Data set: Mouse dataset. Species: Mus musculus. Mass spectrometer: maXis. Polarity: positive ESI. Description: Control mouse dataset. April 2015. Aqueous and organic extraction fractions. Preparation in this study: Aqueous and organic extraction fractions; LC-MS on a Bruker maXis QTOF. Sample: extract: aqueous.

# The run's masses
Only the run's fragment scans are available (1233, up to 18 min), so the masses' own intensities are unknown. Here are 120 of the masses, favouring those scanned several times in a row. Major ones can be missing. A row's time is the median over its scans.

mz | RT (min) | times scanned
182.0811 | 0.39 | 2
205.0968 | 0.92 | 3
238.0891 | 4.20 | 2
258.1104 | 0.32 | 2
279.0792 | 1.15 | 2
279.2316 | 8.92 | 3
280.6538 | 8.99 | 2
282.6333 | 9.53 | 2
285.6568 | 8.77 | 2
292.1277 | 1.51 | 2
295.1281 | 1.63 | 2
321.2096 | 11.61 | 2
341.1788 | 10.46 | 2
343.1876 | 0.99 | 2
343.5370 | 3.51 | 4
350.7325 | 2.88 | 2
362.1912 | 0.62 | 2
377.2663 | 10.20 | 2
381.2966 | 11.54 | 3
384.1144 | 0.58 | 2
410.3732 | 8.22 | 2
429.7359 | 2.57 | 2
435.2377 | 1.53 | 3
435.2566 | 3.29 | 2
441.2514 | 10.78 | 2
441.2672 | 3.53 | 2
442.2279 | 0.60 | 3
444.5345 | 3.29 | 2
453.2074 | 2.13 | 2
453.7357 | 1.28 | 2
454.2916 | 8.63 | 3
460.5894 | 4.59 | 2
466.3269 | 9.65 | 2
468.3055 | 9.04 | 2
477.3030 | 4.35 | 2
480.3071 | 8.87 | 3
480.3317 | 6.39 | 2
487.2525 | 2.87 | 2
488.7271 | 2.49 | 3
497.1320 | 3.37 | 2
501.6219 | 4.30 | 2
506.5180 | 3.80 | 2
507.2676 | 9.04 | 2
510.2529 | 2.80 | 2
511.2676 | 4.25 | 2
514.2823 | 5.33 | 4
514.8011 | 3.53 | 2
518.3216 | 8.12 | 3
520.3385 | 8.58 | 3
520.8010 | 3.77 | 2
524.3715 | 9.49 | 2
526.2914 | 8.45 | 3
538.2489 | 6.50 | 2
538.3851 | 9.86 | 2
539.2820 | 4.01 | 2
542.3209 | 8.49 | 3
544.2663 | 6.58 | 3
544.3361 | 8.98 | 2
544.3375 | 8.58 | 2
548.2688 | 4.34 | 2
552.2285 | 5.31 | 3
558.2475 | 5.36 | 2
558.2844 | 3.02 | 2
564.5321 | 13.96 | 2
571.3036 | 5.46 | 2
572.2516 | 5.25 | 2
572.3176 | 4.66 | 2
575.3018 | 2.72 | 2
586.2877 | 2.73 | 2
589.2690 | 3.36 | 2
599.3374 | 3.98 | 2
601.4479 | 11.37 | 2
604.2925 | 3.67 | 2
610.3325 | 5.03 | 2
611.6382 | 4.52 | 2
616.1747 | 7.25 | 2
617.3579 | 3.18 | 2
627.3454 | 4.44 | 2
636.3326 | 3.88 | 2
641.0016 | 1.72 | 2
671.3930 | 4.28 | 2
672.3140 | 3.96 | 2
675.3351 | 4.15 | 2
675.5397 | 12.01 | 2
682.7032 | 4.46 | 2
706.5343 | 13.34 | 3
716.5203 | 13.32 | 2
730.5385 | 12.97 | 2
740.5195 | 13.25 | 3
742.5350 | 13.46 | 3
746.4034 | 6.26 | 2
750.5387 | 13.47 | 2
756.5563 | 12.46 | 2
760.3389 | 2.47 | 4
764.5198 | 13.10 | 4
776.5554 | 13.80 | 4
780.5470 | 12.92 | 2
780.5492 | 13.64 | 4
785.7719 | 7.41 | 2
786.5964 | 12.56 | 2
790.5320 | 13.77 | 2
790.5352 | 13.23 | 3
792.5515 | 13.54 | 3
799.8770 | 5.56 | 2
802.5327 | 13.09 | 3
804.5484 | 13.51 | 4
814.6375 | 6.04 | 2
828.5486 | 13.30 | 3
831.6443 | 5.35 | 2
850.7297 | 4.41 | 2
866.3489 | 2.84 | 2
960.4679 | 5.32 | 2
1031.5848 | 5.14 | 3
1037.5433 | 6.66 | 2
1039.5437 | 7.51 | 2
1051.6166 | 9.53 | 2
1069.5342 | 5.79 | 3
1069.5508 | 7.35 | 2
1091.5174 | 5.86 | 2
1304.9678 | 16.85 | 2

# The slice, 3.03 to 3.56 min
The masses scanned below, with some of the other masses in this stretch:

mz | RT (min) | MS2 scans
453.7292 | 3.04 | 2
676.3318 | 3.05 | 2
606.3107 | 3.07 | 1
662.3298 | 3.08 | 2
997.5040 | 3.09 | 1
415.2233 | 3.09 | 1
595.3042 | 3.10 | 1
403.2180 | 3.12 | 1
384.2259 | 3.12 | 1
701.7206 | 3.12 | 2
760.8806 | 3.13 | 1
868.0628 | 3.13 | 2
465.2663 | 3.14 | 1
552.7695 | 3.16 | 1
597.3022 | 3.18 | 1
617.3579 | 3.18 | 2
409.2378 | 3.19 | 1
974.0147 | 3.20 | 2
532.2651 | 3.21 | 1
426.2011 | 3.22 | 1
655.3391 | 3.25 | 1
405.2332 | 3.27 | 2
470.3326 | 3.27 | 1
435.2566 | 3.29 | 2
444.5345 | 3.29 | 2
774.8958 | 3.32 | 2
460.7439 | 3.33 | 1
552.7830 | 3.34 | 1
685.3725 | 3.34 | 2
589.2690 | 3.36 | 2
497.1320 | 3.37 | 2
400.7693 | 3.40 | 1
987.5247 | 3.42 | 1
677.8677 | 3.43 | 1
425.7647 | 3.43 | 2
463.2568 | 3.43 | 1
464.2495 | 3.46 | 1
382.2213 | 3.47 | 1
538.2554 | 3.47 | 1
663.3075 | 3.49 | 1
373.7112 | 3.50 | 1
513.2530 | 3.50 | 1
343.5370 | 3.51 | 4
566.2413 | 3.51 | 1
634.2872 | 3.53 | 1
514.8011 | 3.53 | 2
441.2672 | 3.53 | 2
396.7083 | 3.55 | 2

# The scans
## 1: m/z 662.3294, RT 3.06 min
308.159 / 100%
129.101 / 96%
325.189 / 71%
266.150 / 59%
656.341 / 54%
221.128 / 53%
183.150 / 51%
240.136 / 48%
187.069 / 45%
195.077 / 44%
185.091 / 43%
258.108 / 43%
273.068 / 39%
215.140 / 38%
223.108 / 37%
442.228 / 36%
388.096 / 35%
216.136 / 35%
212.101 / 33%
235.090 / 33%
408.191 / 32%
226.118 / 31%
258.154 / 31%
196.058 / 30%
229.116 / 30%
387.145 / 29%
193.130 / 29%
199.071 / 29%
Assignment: No confident match or formula.

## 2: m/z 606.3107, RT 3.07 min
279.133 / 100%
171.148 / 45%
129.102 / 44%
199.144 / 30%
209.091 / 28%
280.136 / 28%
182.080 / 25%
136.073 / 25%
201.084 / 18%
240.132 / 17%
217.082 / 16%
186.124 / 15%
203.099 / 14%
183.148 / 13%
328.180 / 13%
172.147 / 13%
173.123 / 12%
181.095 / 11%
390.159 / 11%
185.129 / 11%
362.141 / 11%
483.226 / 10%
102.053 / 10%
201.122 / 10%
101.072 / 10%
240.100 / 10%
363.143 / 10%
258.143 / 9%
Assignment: Ion C29H44N5O9+, likely [M+H]+ of C29H43N5O9; structure open. A better scan would help confirm this.
Structure candidates for C29H43N5O9 [M+H]+, most likely first:
CC(C)C(N)C(=O)NC(C(=O)NC(CCC(=O)O)C(=O)N1CCCC1C(=O)NC(Cc1ccc(O)cc1)C(=O)O)C(C)C (in silico), p=0.12
CC(C)CC(NC(=O)C(C)(C)N)C(=O)NC(CCC(=O)O)C(=O)N1CCCC1C(=O)NC(Cc1ccc(O)cc1)C(=O)O (in silico), p=0.03
something else, p=0.85
Peaks:
m/z 483.226 C23H35N2O9+
m/z 390.159 C14H24N5O8+
m/z 279.133 C14H19N2O4+
m/z 258.143 C11H20N3O4+
m/z 240.100 C15H14NO2+
m/z 217.082 C8H13N2O5+
m/z 209.091 C10H13N2O3+
m/z 201.122 C9H17N2O3+
m/z 199.144 C10H19N2O2+
m/z 186.124 C8H16N3O2+
m/z 185.129 C9H17N2O2+
m/z 183.148 C10H19N2O+
m/z 182.080 C9H12NO3+
m/z 171.148 C9H19N2O+
m/z 101.072 C4H9N2O+

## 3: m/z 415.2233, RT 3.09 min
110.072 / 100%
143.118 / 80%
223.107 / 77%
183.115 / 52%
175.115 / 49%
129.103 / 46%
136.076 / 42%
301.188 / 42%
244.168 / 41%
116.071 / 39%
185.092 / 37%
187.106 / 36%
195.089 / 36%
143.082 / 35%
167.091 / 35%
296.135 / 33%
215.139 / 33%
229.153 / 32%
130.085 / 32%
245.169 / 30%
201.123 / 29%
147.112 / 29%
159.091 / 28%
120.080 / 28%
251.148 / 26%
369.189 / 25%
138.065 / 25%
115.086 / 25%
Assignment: Ranked ion formulas (unconfirmed): C20H35N2O5S+ 0.11. Fragments with one fitting formula: 116.071 C5H10NO2+, 115.086 C5H11N2O+.

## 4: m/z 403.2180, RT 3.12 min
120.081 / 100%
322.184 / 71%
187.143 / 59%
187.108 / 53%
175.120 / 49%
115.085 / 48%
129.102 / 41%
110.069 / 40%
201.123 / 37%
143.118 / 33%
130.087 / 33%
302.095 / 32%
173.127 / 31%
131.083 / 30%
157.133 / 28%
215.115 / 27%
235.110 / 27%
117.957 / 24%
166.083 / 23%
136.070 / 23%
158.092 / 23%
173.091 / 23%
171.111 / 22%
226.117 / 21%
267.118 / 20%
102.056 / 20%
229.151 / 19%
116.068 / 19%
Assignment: Fragments with one fitting formula: 130.087 C6H12NO2+, 115.085 C5H11N2O+, 102.056 C4H8NO2+.

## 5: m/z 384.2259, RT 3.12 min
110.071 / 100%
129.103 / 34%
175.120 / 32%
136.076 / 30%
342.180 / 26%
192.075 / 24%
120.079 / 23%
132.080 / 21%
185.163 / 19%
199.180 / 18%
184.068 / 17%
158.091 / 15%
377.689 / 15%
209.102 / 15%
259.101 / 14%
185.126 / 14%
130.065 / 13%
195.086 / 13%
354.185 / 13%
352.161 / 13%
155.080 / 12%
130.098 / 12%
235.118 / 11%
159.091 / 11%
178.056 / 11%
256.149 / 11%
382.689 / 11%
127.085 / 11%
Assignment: Ranked ion formulas (unconfirmed): C22H30N3O3+ 0.19. Neutral losses: C3H6 to 342.180.

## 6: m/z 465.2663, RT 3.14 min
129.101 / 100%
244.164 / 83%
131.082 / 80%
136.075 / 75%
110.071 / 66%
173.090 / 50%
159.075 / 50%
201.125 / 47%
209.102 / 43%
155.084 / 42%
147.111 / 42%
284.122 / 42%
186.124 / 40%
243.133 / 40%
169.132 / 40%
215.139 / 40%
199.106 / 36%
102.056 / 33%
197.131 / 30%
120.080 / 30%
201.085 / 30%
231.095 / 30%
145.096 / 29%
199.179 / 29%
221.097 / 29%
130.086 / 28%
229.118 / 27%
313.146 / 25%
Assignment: Fragments with one fitting formula: 147.111 C6H15N2O2+, 102.056 C4H8NO2+.

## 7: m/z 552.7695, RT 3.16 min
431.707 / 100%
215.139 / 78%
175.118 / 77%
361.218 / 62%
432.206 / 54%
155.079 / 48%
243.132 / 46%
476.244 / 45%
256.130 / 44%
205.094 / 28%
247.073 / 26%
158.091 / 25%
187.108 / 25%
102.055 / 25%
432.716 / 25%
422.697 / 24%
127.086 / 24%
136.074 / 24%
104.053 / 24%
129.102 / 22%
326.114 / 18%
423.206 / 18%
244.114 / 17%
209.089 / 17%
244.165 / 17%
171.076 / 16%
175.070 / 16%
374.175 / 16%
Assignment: Fragments with one fitting formula: 102.055 C4H8NO2+.

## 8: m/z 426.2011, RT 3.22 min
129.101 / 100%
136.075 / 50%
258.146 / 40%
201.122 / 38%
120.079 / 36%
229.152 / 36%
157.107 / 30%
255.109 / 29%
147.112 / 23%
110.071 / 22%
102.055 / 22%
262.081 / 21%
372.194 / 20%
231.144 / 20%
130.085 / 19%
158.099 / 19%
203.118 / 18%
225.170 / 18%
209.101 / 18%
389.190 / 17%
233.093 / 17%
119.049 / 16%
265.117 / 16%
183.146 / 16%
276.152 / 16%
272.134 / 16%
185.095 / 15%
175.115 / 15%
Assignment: Ranked ion formulas (unconfirmed): C23H28N3O5+ 0.36. Fragments with one fitting formula: 102.055 C4H8NO2+.

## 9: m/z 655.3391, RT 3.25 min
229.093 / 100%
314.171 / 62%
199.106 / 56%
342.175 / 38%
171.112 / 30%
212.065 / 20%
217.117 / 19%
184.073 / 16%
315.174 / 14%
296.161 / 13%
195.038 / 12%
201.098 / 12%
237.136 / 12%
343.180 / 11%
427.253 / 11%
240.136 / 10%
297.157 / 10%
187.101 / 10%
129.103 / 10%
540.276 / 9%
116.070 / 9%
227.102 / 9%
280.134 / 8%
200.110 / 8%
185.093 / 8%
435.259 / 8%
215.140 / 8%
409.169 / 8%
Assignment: Ion formula probably C28H47N8O10+.
Peaks:
m/z 240.136 C16H18NO+
m/z 201.098 C7H13N4O3+
m/z 185.093 C8H13N2O3+
m/z 171.112 C8H15N2O2+
m/z 116.070 C5H10NO2+

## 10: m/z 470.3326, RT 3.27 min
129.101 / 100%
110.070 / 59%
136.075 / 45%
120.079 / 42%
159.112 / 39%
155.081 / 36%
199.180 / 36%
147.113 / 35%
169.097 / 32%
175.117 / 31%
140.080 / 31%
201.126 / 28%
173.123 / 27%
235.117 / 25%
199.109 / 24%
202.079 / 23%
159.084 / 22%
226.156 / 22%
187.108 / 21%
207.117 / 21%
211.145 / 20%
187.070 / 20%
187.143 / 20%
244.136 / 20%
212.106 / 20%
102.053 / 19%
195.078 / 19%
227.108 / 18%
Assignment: Fragments with one fitting formula: 102.053 C4H8NO2+.

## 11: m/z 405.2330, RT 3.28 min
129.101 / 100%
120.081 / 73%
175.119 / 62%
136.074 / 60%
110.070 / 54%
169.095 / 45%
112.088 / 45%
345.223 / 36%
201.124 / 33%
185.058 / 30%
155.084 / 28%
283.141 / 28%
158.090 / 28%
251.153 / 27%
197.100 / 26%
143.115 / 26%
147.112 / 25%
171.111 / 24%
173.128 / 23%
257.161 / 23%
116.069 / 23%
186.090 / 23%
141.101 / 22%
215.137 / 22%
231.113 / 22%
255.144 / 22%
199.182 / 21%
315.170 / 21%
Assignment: Fragments with one fitting formula: 116.069 C5H10NO2+.

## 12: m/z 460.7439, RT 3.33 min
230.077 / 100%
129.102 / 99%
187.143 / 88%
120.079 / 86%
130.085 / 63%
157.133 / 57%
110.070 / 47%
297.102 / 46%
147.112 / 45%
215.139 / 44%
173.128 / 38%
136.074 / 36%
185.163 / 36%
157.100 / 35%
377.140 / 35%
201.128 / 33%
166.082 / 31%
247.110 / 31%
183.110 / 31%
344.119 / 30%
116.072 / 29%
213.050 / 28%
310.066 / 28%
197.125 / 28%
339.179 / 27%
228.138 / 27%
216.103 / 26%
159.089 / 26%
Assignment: Fragments with one fitting formula: 116.072 C5H10NO2+.

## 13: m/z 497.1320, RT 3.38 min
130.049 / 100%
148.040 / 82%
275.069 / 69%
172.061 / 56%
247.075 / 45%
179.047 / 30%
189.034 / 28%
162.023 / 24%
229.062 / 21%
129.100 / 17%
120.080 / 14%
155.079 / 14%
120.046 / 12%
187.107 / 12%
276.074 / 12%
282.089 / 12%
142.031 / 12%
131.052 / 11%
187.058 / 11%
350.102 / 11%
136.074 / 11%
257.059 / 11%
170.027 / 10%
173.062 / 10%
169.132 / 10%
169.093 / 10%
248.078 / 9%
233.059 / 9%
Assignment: Ion C20H25N4O9S+, likely [M+H]+ of C20H24N4O9S; structure open. Likely class: Carboxylic acids and derivatives.
Structure candidates for C20H24N4O9S [M+H]+, most likely first:
CC(=O)NC(CCC(=O)NC(CSC(=O)c1ccccc1NC=O)C(=O)NCC(=O)O)C(=O)O (in silico), p=0.10
something else, p=0.90
Peaks:
m/z 187.107 C8H15N2O3+
m/z 172.061 C7H10NO4+
m/z 170.027 C7H8NO2S+
m/z 169.132 C9H17N2O+
m/z 155.079 C7H11N2O2+
m/z 148.040 C8H6NO2+
m/z 142.031 C6H8NOS+
m/z 130.049 C5H8NO3+

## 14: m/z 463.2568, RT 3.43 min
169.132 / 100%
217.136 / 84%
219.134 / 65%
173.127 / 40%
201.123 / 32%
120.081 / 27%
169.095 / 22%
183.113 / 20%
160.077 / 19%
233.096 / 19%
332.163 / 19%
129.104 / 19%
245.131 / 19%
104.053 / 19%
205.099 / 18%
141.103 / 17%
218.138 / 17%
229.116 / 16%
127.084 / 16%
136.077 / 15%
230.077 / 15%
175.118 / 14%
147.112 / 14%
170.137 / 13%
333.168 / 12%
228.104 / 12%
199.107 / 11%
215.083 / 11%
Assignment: Ion formula probably C20H39N4O6S+.
Structure candidates for C20H38N4O6S [M+H]+, most likely first:
CCC(C)C(N)C(=O)NC(CCSC)C(=O)NC(C(=O)NC(C(=O)O)C(C)C)C(C)O (in silico), p=0.08
CSCCC(NC(=O)C(N)CC(C)C)C(=O)NC(C(=O)NC(C(=O)O)C(C)C)C(C)O (in silico), p=0.05
something else, p=0.87
Peaks:
m/z 333.168 C16H29O5S+
m/z 332.163 C14H26N3O4S+
m/z 229.116 C10H17N2O4+
m/z 219.134 C9H19N2O4+
m/z 217.136 C10H21N2OS+
m/z 201.123 C9H17N2O3+
m/z 199.107 C9H15N2O3+
m/z 183.113 C9H15N2O2+
m/z 175.118 C6H15N4O2+
m/z 173.127 C8H17N2O2+
m/z 169.132 C9H17N2O+
m/z 169.095 C8H13N2O2+
m/z 160.077 C7H14NOS+
m/z 147.112 C6H15N2O2+
m/z 141.103 C7H13N2O+
m/z 136.077 C8H10NO+
m/z 104.053 C4H10NS+

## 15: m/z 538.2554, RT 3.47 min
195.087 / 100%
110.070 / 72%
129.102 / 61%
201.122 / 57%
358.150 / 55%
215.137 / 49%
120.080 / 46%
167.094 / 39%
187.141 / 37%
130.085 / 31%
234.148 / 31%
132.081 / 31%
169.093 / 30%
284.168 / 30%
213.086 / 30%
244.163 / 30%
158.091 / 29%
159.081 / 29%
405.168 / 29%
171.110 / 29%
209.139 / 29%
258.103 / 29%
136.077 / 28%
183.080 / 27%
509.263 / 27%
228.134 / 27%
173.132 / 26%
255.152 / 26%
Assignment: Ion formula probably C24H36N5O9+. This spectrum alone may not be enough to confirm it.
Peaks:
m/z 255.152 C9H23N2O6+
m/z 244.163 C11H22N3O3+
m/z 234.148 C14H20NO2+
m/z 228.134 C10H18N3O3+
m/z 215.137 C10H19N2O3+
m/z 213.086 C9H13N2O4+
m/z 201.122 C9H17N2O3+
m/z 183.080 C13H11O+
m/z 173.132 C13H17+
m/z 159.081 C11H11O+
m/z 158.091 C6H12N3O2+
m/z 136.077 C8H10NO+
m/z 132.081 C9H10N+
m/z 130.085 C6H12NO2+
m/z 110.070 C5H8N3+

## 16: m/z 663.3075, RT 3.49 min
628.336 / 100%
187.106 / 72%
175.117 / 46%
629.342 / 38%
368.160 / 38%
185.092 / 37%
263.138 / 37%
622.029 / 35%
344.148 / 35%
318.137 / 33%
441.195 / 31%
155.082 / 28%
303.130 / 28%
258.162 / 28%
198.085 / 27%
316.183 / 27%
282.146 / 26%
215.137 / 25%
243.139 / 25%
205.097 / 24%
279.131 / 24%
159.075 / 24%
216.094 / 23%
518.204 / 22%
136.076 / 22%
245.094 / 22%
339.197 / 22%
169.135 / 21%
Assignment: Neutral losses: C12H20O10 to 339.197.

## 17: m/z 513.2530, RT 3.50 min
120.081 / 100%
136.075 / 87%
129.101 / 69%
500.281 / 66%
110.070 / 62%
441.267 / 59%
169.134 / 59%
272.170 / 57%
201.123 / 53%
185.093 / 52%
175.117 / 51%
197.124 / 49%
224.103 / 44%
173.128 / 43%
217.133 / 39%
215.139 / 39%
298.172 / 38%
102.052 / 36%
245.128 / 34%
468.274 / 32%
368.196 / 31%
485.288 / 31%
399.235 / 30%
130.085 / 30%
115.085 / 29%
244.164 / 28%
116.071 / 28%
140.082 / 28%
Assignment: Fragments with one fitting formula: 116.071 C5H10NO2+, 115.085 C5H11N2O+.

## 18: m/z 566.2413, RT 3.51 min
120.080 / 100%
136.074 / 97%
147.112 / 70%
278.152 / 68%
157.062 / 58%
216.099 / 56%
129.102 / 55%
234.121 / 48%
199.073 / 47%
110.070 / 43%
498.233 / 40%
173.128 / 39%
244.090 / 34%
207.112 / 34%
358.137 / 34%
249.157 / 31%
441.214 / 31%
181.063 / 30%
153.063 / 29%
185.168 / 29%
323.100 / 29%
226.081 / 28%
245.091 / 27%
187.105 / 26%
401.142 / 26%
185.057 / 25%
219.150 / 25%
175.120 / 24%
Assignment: Unassigned.

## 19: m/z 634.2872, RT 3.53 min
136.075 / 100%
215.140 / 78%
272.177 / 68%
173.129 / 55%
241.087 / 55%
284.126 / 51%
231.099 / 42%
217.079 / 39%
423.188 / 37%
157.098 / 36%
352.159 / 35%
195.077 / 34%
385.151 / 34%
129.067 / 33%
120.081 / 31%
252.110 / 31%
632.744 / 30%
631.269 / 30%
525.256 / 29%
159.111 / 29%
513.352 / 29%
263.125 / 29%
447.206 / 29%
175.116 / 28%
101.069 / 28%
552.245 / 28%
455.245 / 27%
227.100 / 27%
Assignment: Fragments with one fitting formula: 101.069 C4H9N2O+.

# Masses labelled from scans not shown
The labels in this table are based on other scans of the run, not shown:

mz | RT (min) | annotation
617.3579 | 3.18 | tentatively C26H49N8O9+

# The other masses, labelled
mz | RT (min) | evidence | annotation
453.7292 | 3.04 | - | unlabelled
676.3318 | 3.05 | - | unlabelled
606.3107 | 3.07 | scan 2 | probably C29H43N5O9 [M+H]+
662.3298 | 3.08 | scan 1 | unlabelled
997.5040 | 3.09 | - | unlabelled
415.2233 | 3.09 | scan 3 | unlabelled
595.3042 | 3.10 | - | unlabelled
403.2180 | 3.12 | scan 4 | unlabelled
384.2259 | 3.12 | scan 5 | unlabelled
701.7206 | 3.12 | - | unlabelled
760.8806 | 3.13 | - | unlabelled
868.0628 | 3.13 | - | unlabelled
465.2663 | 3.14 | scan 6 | unlabelled
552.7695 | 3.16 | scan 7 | unlabelled
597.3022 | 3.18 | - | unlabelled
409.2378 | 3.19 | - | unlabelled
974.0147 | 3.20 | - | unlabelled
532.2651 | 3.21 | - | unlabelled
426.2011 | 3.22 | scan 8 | unlabelled
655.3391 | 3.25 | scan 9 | tentatively C28H47N8O10+
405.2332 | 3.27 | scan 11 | unlabelled
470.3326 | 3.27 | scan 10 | unlabelled
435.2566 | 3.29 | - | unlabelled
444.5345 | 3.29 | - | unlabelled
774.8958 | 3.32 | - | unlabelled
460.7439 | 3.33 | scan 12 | unlabelled
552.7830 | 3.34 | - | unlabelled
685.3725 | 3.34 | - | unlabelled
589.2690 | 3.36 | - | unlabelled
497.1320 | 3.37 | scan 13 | probably C20H24N4O9S [M+H]+
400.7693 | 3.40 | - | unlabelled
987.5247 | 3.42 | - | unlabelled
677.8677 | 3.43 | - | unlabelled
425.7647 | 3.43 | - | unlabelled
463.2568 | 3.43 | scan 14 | tentatively C20H39N4O6S+
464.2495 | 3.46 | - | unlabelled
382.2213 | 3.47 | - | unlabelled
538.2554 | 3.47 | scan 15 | tentatively C24H36N5O9+
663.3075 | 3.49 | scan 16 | unlabelled
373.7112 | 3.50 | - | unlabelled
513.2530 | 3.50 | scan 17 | unlabelled
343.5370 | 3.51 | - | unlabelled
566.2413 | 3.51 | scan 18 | unlabelled
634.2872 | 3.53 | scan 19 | unlabelled
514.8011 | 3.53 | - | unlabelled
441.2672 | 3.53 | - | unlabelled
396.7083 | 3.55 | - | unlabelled